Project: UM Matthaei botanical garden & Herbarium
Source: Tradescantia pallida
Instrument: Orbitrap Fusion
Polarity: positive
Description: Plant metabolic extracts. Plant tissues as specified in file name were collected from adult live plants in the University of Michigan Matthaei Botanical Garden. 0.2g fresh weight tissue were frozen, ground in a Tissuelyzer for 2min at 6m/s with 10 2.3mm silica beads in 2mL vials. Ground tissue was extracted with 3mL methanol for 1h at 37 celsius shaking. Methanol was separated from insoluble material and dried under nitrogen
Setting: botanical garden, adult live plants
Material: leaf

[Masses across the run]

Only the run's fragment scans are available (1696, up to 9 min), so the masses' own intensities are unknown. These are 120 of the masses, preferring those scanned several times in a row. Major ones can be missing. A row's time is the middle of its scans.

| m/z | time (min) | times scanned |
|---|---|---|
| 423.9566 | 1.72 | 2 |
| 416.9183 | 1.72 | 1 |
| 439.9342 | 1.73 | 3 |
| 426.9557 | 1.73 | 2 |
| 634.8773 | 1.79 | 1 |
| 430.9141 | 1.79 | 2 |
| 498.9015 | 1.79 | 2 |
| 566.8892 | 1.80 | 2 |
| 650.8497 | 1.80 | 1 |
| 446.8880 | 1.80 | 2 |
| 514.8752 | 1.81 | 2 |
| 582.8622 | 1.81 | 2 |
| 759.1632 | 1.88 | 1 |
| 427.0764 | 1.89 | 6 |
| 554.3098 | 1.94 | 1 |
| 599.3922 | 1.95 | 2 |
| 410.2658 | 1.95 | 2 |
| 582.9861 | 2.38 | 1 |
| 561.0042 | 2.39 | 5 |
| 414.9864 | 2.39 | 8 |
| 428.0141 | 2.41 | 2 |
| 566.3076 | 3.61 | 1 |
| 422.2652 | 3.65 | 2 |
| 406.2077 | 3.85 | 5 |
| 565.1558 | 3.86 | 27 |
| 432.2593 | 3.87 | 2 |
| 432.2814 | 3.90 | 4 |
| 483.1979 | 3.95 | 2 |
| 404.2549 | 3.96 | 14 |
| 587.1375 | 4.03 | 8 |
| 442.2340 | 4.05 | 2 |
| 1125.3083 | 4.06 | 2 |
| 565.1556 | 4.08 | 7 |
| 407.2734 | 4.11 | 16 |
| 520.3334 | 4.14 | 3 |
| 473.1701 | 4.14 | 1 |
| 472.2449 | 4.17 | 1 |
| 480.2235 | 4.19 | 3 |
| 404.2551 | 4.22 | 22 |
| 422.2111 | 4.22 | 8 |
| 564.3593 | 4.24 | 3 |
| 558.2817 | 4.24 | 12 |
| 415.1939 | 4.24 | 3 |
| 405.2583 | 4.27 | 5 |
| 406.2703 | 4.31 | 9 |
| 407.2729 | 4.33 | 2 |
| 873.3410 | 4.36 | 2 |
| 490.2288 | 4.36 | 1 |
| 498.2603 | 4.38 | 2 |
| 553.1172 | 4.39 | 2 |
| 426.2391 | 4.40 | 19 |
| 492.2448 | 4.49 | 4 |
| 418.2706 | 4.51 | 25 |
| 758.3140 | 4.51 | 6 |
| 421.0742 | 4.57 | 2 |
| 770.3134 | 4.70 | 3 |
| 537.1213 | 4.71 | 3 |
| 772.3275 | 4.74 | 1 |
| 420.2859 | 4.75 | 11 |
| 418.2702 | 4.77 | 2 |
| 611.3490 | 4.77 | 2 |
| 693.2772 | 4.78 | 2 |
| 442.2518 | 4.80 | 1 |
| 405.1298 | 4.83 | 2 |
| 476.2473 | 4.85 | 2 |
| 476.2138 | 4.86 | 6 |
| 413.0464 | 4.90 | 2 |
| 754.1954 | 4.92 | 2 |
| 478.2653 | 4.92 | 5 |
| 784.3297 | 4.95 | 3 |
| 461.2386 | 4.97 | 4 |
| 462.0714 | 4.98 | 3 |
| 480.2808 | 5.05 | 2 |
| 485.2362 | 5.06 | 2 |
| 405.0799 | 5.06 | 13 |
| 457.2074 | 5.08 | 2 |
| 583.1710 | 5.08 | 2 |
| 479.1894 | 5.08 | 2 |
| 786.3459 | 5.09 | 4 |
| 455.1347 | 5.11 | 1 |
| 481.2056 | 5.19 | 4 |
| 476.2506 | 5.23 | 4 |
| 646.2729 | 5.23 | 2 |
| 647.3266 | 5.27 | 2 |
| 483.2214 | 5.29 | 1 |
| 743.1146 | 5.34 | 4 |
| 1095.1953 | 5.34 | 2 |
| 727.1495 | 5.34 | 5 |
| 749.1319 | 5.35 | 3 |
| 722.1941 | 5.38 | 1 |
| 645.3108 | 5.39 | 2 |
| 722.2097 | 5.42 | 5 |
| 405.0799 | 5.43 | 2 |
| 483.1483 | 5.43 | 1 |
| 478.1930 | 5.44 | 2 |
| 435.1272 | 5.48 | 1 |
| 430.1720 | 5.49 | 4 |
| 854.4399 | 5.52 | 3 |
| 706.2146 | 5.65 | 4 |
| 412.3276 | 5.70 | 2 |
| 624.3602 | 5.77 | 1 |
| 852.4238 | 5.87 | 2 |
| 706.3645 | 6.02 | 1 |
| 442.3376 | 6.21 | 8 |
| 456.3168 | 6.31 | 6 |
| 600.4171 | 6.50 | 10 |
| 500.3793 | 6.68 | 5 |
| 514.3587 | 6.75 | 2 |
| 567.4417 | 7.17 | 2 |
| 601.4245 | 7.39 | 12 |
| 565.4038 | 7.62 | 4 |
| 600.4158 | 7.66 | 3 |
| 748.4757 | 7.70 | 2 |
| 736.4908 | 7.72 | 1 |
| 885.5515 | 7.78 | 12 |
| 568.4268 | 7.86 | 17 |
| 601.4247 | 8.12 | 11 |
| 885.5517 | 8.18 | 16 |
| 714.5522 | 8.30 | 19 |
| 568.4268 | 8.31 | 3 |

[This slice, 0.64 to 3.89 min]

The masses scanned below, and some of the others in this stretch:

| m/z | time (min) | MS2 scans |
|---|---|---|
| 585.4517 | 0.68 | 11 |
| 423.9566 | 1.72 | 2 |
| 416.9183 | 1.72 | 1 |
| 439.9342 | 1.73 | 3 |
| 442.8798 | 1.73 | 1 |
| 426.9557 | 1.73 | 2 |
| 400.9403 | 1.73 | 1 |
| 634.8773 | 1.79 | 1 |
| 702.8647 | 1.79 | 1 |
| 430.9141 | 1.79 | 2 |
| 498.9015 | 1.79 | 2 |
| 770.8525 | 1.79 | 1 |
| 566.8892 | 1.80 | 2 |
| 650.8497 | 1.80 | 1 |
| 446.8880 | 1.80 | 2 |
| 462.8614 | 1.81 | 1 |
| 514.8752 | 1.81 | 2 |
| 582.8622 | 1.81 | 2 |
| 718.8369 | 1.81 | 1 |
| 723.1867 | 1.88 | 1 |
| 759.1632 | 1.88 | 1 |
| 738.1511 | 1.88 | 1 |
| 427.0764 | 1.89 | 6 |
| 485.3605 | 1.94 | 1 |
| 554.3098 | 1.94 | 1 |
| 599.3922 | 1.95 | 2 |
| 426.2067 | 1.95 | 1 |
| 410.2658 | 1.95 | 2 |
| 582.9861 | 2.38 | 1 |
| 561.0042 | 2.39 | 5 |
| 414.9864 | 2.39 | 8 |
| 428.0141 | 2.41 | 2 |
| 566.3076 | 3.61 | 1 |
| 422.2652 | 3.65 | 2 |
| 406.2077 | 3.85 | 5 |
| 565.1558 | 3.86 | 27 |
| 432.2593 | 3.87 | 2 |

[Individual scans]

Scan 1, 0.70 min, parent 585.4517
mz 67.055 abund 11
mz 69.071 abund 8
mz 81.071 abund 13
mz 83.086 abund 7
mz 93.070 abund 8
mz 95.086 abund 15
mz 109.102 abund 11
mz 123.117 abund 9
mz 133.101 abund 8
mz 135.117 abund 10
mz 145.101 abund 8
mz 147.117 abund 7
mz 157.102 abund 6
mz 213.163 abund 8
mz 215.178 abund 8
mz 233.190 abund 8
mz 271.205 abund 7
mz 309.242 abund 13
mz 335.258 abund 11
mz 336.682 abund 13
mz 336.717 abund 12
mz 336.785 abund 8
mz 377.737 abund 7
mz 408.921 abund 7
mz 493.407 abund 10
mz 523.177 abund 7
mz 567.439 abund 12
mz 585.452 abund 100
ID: Tentative composition C37H61O5+.
Peak assignments:
585.452 precursor
493.407 C34H53O2+
335.258 C21H35O3+
309.242 C19H33O3+
271.205 C19H27O+
233.190 C16H25O+
157.102 C12H13+
147.117 C11H15+
145.101 C11H13+
135.117 C10H15+
133.101 C10H13+
123.117 C9H15+
109.102 C8H13+
95.086 C7H11+
93.070 C7H9+
83.086 C6H11+
81.071 C6H9+
69.071 C5H9+
67.055 C5H7+

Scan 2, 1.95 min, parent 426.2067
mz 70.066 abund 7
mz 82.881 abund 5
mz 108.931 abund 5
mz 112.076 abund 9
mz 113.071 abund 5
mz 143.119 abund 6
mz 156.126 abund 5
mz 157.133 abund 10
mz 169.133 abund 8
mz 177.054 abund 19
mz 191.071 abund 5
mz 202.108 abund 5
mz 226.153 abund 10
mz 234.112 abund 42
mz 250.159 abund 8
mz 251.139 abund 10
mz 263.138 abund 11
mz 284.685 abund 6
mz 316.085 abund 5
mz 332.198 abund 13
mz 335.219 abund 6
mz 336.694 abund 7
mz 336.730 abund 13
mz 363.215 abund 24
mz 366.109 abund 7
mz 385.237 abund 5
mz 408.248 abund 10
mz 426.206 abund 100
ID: Low-mass fragments fit 143.119 C7H15N2O+, 113.071 C5H9N2O+, 112.076 C6H10NO+, 70.066 C4H8N+. No confident formula. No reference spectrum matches.

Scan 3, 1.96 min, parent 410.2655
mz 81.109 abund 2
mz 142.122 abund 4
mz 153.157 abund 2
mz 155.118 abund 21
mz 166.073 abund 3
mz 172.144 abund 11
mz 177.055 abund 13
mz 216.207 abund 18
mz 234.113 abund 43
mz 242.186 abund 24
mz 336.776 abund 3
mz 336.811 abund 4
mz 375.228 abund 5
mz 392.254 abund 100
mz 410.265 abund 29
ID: Likely formula C21H35N3O5 ([M+H]+, ion C21H36N3O5+).
Peak assignments:
410.265 precursor
392.254 C21H34N3O4+
375.228 C21H31N2O4+
242.186 C12H24N3O2+
234.113 C13H16NO3+
216.207 C11H26N3O+
177.055 C10H9O3+
172.144 C8H18N3O+
155.118 C8H15N2O+
Candidates for C21H35N3O5 [M+H]+, with the chance of each:
CCCC(=O)NCCCCNCCCNC(=O)CC(O)c1ccc(O)c(OC)c1 (in silico), p=0.15
none of these, p=0.85

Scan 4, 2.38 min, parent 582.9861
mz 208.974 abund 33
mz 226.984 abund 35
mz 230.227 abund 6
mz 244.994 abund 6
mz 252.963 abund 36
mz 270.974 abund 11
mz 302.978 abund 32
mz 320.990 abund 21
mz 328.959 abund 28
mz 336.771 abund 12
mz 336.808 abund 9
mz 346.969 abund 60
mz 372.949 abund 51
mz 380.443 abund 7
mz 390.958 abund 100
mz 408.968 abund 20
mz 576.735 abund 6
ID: Likely inorganic or metal-containing ion.

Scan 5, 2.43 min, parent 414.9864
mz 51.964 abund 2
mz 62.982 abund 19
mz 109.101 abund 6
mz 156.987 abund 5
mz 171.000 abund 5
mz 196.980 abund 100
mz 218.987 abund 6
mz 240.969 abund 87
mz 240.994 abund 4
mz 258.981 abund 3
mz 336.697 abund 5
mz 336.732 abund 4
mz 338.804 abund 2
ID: Likely inorganic or metal-containing ion.

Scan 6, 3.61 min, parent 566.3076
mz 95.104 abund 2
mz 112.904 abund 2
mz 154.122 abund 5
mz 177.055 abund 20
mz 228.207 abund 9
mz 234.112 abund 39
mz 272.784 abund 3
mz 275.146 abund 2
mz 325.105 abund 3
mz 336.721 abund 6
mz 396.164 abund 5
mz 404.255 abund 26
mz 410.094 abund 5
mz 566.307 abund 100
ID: Mass differences fit C6H10O5 to 404.255. Formula candidates: C28H44N3O9+, score 0.30. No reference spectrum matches.

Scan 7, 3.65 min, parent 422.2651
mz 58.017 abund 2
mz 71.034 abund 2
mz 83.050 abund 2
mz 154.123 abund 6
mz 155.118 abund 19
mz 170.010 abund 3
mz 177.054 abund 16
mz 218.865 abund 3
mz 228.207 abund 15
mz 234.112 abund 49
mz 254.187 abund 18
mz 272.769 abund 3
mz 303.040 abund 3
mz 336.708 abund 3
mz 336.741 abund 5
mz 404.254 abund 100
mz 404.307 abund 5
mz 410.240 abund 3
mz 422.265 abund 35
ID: Tentative composition C22H36N3O5+.
Peak assignments:
422.265 precursor
404.254 C22H34N3O4+
254.187 C13H24N3O2+
234.112 C13H16NO3+
228.207 C12H26N3O+
177.054 C10H9O3+
155.118 C8H15N2O+
154.123 C9H16NO+

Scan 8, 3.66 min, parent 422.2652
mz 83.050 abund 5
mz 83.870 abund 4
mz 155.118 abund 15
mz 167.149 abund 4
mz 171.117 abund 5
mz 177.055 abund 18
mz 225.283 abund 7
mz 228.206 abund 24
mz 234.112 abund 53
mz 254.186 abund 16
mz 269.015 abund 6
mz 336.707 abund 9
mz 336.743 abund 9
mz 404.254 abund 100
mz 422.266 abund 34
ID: Tentative composition C22H36N3O5+.
Peak assignments:
422.266 precursor
404.254 C22H34N3O4+
254.186 C13H24N3O2+
234.112 C13H16NO3+
228.206 C12H26N3O+
177.055 C10H9O3+
171.117 C13H15+
155.118 C8H15N2O+
83.050 C5H7O+

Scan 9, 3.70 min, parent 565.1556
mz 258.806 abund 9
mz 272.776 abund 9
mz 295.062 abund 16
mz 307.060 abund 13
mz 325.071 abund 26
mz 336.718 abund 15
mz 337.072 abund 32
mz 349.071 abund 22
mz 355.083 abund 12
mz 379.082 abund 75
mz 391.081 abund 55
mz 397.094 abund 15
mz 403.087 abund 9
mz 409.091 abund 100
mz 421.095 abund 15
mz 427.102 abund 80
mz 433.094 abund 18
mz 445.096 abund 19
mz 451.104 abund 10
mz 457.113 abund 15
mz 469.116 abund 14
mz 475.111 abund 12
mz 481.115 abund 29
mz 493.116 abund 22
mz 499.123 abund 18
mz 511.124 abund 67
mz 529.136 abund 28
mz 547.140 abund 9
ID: [M+H]+ of Isoschaftoside (C26H28O14); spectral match. O=c1cc(-c2ccc(O)cc2)oc2c(C3OC(CO)C(O)C(O)C3O)c(O)c(C3OCC(O)C(O)C3O)c(O)c12 Ambiguous: Schaftoside (O=c1cc(-c2ccc(O)cc2)oc2c(C3OCC(O)C(O)C3O)c(O)c(C3OC(CO)C(O)C(O)C3O)c(O)c12) fits too.
Peak assignments:
529.136 C26H25O12+
511.124 C26H23O11+
499.123 C25H23O11+
481.115 C25H21O10+
451.104 C24H19O9+
433.094 C24H17O8+
427.102 C22H19O9+
403.087 C16H19O12+
397.094 C21H17O8+
355.083 C19H15O7+
337.072 C19H13O6+
325.071 C18H13O6+
307.060 C18H11O5+

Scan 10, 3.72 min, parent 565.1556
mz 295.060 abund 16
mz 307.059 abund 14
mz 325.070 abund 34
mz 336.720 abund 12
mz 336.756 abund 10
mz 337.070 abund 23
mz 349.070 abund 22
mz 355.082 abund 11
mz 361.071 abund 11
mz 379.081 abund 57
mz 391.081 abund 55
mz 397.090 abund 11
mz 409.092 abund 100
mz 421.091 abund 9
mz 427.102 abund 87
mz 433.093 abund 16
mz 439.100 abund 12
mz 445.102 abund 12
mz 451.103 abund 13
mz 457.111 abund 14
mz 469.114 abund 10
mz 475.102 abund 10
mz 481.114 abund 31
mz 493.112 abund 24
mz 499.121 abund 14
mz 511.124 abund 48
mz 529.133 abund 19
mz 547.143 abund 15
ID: Level 2: Isoschaftoside | C26H28O14 | [M+H]+ | O=c1cc(-c2ccc(O)cc2)oc2c(C3OC(CO)C(O)C(O)C3O)c(O)c(C3OCC(O)C(O)C3O)c(O)c12 The spectrum does not separate it from Schaftoside (O=c1cc(-c2ccc(O)cc2)oc2c(C3OCC(O)C(O)C3O)c(O)c(C3OC(CO)C(O)C(O)C3O)c(O)c12).
Peak assignments:
529.133 C26H25O12+
511.124 C26H23O11+
493.112 C26H21O10+
481.114 C25H21O10+
475.102 C26H19O9+
469.114 C24H21O10+
451.103 C24H19O9+
433.093 C24H17O8+
427.102 C22H19O9+
421.091 C23H17O8+
355.082 C19H15O7+
337.070 C19H13O6+
325.070 C18H13O6+
307.059 C18H11O5+
295.060 C17H11O5+

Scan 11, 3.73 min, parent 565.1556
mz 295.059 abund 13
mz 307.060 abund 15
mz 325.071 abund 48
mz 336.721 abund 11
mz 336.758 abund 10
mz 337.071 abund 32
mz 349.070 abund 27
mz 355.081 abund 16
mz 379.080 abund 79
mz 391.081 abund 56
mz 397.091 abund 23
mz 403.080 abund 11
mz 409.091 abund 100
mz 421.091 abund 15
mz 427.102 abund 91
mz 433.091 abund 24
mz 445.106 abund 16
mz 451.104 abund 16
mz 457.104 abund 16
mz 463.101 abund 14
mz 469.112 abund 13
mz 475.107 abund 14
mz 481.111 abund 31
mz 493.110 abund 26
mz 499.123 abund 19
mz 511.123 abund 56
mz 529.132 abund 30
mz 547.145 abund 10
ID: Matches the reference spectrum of Isoschaftoside. Formula C26H28O14, ion [M+H]+, structure O1C(CO)C(O)C(O)C(O)C1c1c(O)c(C2OCC(O)C(O)C2O)c(O)c2c(=O)cc(-c3ccc(O)cc3)oc12. The spectrum does not separate it from Schaftoside (O=c1cc(-c2ccc(O)cc2)oc2c(C3OCC(O)C(O)C3O)c(O)c(C3OC(CO)C(O)C(O)C3O)c(O)c12).
Peak assignments:
511.123 C26H23O11+
499.123 C25H23O11+
469.112 C24H21O10+
451.104 C24H19O9+
427.102 C22H19O9+
421.091 C23H17O8+
397.091 C21H17O8+
355.081 C19H15O7+
337.071 C19H13O6+
325.071 C18H13O6+
307.060 C18H11O5+

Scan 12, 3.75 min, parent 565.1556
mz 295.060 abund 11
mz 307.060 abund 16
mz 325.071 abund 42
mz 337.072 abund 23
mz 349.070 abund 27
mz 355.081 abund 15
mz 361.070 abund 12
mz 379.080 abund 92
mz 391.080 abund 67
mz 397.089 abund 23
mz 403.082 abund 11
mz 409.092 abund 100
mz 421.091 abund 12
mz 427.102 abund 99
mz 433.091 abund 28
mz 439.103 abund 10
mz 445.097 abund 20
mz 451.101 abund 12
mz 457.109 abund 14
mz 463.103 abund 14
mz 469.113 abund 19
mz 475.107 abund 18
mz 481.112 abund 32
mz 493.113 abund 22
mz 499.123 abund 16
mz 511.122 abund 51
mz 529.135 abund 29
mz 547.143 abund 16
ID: [M+H]+, C26H28O14, O=c1cc(-c2ccc(O)cc2)oc2c(C3OC(CO)C(O)C(O)C3O)c(O)c(C3OCC(O)C(O)C3O)c(O)c12, Isoschaftoside [level 2] The spectrum does not separate it from Schaftoside (O=c1cc(-c2ccc(O)cc2)oc2c(C3OCC(O)C(O)C3O)c(O)c(C3OC(CO)C(O)C(O)C3O)c(O)c12).
Peak assignments:
529.135 C26H25O12+
499.123 C25H23O11+
493.113 C26H21O10+
481.112 C25H21O10+
469.113 C24H21O10+
463.103 C25H19O9+
451.101 C24H19O9+
445.097 C18H21O13+
439.103 C23H19O9+
433.091 C24H17O8+
427.102 C22H19O9+
403.082 C23H15O7+
355.081 C19H15O7+
337.072 C19H13O6+
325.071 C18H13O6+
307.060 C18H11O5+
295.060 C17H11O5+

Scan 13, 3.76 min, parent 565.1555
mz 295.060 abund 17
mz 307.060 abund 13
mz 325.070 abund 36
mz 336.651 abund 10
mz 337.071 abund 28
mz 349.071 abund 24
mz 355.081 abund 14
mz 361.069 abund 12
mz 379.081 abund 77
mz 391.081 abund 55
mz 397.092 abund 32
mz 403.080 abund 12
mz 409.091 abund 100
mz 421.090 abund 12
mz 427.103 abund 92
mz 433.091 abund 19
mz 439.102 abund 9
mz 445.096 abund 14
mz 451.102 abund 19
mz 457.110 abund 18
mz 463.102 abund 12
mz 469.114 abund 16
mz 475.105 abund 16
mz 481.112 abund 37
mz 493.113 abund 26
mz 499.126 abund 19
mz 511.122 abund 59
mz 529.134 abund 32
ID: [M+H]+, C26H28O14, O=c1cc(-c2ccc(O)cc2)oc2c(C3OC(CO)C(O)C(O)C3O)c(O)c(C3OCC(O)C(O)C3O)c(O)c12, Isoschaftoside [level 2] Ambiguous: Schaftoside (O=c1cc(-c2ccc(O)cc2)oc2c(C3OCC(O)C(O)C3O)c(O)c(C3OC(CO)C(O)C(O)C3O)c(O)c12) fits too.
Peak assignments:
529.134 C26H25O12+
499.126 C25H23O11+
493.113 C26H21O10+
481.112 C25H21O10+
475.105 C26H19O9+
469.114 C24H21O10+
463.102 C25H19O9+
451.102 C24H19O9+
439.102 C23H19O9+
433.091 C24H17O8+
427.103 C22H19O9+
397.092 C21H17O8+
355.081 C19H15O7+
337.071 C19H13O6+
325.070 C18H13O6+
307.060 C18H11O5+
295.060 C17H11O5+

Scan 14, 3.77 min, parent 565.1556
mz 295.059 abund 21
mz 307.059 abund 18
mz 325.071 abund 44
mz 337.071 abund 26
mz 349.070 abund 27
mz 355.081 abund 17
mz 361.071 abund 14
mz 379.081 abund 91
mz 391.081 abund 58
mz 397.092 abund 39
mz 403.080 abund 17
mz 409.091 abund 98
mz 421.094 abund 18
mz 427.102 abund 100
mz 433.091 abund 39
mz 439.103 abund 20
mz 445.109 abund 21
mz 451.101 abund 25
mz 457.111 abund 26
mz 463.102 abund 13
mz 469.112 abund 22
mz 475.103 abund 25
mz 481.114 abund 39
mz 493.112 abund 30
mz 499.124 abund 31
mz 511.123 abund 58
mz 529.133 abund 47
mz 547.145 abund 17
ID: [M+H]+, C26H28O14, O=c1cc(-c2ccc(O)cc2)oc2c(C3OC(CO)C(O)C(O)C3O)c(O)c(C3OCC(O)C(O)C3O)c(O)c12, Isoschaftoside [level 2] Could also be Schaftoside (O=c1cc(-c2ccc(O)cc2)oc2c(C3OCC(O)C(O)C3O)c(O)c(C3OC(CO)C(O)C(O)C3O)c(O)c12).
Peak assignments:
529.133 C26H25O12+
511.123 C26H23O11+
499.124 C25H23O11+
493.112 C26H21O10+
481.114 C25H21O10+
475.103 C26H19O9+
469.112 C24H21O10+
463.102 C25H19O9+
439.103 C23H19O9+
433.091 C24H17O8+
427.102 C22H19O9+
421.094 C23H17O8+
403.080 C23H15O7+
397.092 C21H17O8+
355.081 C19H15O7+
337.071 C19H13O6+
325.071 C18H13O6+

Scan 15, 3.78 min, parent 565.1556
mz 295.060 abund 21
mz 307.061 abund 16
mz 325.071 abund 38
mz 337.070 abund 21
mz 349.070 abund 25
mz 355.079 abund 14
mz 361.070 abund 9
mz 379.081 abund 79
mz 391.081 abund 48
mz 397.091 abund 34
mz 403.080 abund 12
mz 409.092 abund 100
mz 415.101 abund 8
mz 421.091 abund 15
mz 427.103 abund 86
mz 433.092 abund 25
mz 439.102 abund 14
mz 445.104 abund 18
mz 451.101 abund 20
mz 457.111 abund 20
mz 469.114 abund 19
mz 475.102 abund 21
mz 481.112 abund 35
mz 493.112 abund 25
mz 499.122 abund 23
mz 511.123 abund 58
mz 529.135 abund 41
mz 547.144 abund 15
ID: Level 2: Isoschaftoside | C26H28O14 | [M+H]+ | O=c1cc(-c2ccc(O)cc2)oc2c(C3OC(CO)C(O)C(O)C3O)c(O)c(C3OCC(O)C(O)C3O)c(O)c12 Could also be Schaftoside (O=c1cc(-c2ccc(O)cc2)oc2c(C3OCC(O)C(O)C3O)c(O)c(C3OC(CO)C(O)C(O)C3O)c(O)c12).
Peak assignments:
529.135 C26H25O12+
511.123 C26H23O11+
493.112 C26H21O10+
481.112 C25H21O10+
475.102 C26H19O9+
469.114 C24H21O10+
451.101 C24H19O9+
439.102 C23H19O9+
433.092 C24H17O8+
427.103 C22H19O9+
421.091 C23H17O8+
397.091 C21H17O8+
337.070 C19H13O6+
325.071 C18H13O6+
307.061 C18H11O5+
295.060 C17H11O5+

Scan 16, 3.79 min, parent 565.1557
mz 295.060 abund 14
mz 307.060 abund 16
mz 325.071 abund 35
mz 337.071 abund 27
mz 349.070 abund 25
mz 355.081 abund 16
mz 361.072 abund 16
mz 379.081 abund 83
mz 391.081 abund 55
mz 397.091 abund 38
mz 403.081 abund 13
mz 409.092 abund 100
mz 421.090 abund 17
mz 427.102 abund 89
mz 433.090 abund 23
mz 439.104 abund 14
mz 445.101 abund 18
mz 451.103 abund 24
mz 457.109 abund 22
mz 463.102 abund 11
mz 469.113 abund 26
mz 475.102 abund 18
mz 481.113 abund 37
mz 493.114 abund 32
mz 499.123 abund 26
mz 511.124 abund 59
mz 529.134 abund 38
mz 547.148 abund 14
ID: [M+H]+, C26H28O14, O=c1cc(-c2ccc(O)cc2)oc2c(C3OC(CO)C(O)C(O)C3O)c(O)c(C3OCC(O)C(O)C3O)c(O)c12, Isoschaftoside [level 2] Could also be Schaftoside (O=c1cc(-c2ccc(O)cc2)oc2c(C3OCC(O)C(O)C3O)c(O)c(C3OC(CO)C(O)C(O)C3O)c(O)c12).
Peak assignments:
529.134 C26H25O12+
511.124 C26H23O11+
499.123 C25H23O11+
493.114 C26H21O10+
481.113 C25H21O10+
475.102 C26H19O9+
469.113 C24H21O10+
463.102 C25H19O9+
451.103 C24H19O9+
439.104 C23H19O9+
427.102 C22H19O9+
403.081 C23H15O7+
397.091 C21H17O8+
355.081 C19H15O7+
337.071 C19H13O6+
325.071 C18H13O6+
307.060 C18H11O5+
295.060 C17H11O5+

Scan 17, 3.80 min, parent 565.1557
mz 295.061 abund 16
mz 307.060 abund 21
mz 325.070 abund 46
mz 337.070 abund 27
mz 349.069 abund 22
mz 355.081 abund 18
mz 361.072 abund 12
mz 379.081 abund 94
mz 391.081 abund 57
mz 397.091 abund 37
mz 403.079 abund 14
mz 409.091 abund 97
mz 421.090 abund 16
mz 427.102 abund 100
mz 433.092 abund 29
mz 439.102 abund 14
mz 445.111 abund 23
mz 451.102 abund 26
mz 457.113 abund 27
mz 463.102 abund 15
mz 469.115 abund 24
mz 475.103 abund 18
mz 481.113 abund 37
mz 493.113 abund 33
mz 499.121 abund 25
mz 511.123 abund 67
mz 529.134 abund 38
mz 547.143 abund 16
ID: [M+H]+, C26H28O14, C1(O)C(c2c(O)c(C3OC(CO)C(O)C(O)C3O)c3oc(-c4ccc(O)cc4)cc(=O)c3c2O)OCC(O)C1O, Isoschaftoside [level 2] Could also be Schaftoside (O=c1cc(-c2ccc(O)cc2)oc2c(C3OCC(O)C(O)C3O)c(O)c(C3OC(CO)C(O)C(O)C3O)c(O)c12).
Peak assignments:
529.134 C26H25O12+
511.123 C26H23O11+
493.113 C26H21O10+
481.113 C25H21O10+
475.103 C26H19O9+
469.115 C24H21O10+
463.102 C25H19O9+
451.102 C24H19O9+
439.102 C23H19O9+
433.092 C24H17O8+
427.102 C22H19O9+
397.091 C21H17O8+
355.081 C19H15O7+
337.070 C19H13O6+
325.070 C18H13O6+
307.060 C18H11O5+
295.061 C17H11O5+

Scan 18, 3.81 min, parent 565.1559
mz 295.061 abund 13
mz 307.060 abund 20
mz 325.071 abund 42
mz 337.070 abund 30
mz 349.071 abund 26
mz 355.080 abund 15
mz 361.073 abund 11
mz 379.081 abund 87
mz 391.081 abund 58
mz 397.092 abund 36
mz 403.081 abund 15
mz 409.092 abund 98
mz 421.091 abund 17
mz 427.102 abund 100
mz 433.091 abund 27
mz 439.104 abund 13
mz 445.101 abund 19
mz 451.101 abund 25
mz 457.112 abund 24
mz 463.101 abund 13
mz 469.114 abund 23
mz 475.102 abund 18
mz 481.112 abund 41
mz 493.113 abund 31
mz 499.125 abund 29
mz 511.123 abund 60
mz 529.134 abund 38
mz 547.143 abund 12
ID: [M+H]+ of Isoschaftoside (C26H28O14); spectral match. O=c1cc(-c2ccc(O)cc2)oc2c(C3OC(CO)C(O)C(O)C3O)c(O)c(C3OCC(O)C(O)C3O)c(O)c12 The spectrum does not separate it from Schaftoside (O=c1cc(-c2ccc(O)cc2)oc2c(C3OCC(O)C(O)C3O)c(O)c(C3OC(CO)C(O)C(O)C3O)c(O)c12).
Peak assignments:
529.134 C26H25O12+
511.123 C26H23O11+
499.125 C25H23O11+
493.113 C26H21O10+
481.112 C25H21O10+
475.102 C26H19O9+
469.114 C24H21O10+
457.112 C23H21O10+
439.104 C23H19O9+
433.091 C24H17O8+
427.102 C22H19O9+
421.091 C23H17O8+
403.081 C23H15O7+
397.092 C21H17O8+
355.080 C19H15O7+
337.070 C19H13O6+
325.071 C18H13O6+
307.060 C18H11O5+
295.061 C17H11O5+

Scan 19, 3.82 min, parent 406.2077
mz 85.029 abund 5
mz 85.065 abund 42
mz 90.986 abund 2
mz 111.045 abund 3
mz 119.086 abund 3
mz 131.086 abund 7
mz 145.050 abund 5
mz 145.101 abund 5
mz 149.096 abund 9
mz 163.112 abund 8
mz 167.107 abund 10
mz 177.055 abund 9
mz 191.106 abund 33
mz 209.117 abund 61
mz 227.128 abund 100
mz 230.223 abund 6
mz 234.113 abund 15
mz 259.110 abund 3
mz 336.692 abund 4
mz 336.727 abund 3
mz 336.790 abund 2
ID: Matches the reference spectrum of 12:4+3O fatty acyl hexoside. Formula C18H28O9, ion [M+NH4]+, structure O=C(O)CC1CCC(=O)C1CC=CCCOC1OC(CO)C(O)C(O)C1O. Stereochemistry is not determined.
Peak assignments:
227.128 C12H19O4+
209.117 C12H17O3+
191.106 C12H15O2+
167.107 C10H15O2+
163.112 C11H15O+
149.096 C10H13O+
145.101 C11H13+
145.050 C6H9O4+
131.086 C10H11+
111.045 C6H7O2+
85.065 C5H9O+
85.029 C4H5O2+

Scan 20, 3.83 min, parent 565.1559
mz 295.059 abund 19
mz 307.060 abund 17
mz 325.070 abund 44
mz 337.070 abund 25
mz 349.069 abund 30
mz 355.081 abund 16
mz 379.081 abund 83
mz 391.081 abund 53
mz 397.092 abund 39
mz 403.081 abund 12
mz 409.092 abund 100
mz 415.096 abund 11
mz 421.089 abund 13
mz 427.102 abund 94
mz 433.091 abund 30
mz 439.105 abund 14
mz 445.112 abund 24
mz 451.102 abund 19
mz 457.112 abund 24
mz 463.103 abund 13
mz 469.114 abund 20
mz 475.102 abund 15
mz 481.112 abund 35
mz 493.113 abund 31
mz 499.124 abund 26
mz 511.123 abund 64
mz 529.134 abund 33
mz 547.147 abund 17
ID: Putatively Isoschaftoside (C26H28O14, [M+H]+): O=c1cc(-c2ccc(O)cc2)oc2c(C3OC(CO)C(O)C(O)C3O)c(O)c(C3OCC(O)C(O)C3O)c(O)c12 Ambiguous: Schaftoside (O=c1cc(-c2ccc(O)cc2)oc2c(C3OCC(O)C(O)C3O)c(O)c(C3OC(CO)C(O)C(O)C3O)c(O)c12) fits too.
Peak assignments:
529.134 C26H25O12+
511.123 C26H23O11+
499.124 C25H23O11+
493.113 C26H21O10+
481.112 C25H21O10+
475.102 C26H19O9+
469.114 C24H21O10+
463.103 C25H19O9+
457.112 C23H21O10+
451.102 C24H19O9+
439.105 C23H19O9+
433.091 C24H17O8+
427.102 C22H19O9+
403.081 C23H15O7+
397.092 C21H17O8+
355.081 C19H15O7+
337.070 C19H13O6+
325.070 C18H13O6+
307.060 C18H11O5+
295.059 C17H11O5+

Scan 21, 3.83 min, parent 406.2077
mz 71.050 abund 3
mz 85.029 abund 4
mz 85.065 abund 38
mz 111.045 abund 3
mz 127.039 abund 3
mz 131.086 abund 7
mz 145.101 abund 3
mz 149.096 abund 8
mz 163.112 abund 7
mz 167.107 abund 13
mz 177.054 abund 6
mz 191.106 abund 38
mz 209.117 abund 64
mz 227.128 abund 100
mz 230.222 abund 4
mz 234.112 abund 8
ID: C18H28O9, seen as [M+NH4]+. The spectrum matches 12:4+3O fatty acyl hexoside, O=C(O)CC1CCC(=O)C1CC=CCCOC1OC(CO)C(O)C(O)C1O (MSI level 2). No standard was run, so an isomer is possible.
Peak assignments:
227.128 C12H19O4+
209.117 C12H17O3+
191.106 C12H15O2+
167.107 C10H15O2+
163.112 C11H15O+
149.096 C10H13O+
145.101 C11H13+
131.086 C10H11+
127.039 C6H7O3+
111.045 C6H7O2+
85.065 C5H9O+
85.029 C4H5O2+
71.050 C4H7O+

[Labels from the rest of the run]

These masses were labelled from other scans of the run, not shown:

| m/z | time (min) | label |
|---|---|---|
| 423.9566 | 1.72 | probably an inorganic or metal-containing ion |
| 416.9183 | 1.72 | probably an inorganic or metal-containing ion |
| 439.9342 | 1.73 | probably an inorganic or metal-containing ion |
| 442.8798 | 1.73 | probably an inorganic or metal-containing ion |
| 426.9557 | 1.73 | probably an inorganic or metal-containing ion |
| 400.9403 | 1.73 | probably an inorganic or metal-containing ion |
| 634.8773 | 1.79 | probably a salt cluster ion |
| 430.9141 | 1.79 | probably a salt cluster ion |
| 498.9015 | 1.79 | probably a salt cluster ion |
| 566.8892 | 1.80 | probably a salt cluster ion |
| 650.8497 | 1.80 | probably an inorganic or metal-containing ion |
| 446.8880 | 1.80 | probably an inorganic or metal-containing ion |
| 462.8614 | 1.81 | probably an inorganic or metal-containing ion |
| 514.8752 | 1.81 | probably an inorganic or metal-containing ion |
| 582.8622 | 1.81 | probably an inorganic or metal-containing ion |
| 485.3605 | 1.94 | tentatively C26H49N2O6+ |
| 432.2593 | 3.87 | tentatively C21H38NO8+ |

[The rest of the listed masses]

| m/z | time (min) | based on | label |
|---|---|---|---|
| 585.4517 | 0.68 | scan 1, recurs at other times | tentatively C37H61O5+ (perhaps background, or a peak's tail) |
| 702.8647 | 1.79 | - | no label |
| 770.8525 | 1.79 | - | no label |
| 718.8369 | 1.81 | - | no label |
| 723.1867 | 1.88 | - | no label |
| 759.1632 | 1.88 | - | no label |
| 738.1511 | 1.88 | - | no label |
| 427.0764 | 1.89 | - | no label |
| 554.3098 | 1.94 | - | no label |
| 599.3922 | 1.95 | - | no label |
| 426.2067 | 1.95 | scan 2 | no label |
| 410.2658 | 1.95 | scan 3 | probably C21H35N3O5 [M+H]+ |
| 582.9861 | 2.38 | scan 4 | probably an inorganic or metal-containing ion |
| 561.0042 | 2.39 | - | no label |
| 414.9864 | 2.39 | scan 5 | probably an inorganic or metal-containing ion |
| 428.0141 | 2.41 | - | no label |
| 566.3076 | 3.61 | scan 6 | no label |
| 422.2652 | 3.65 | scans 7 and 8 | tentatively C22H36N3O5+ |
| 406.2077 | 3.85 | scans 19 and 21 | putatively 12:4+3O fatty acyl hexoside or an isomer, C18H28O9 [M+NH4]+ |
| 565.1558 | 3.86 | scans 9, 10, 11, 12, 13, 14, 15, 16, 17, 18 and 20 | putatively Isoschaftoside or an isomer, C26H28O14 [M+H]+ |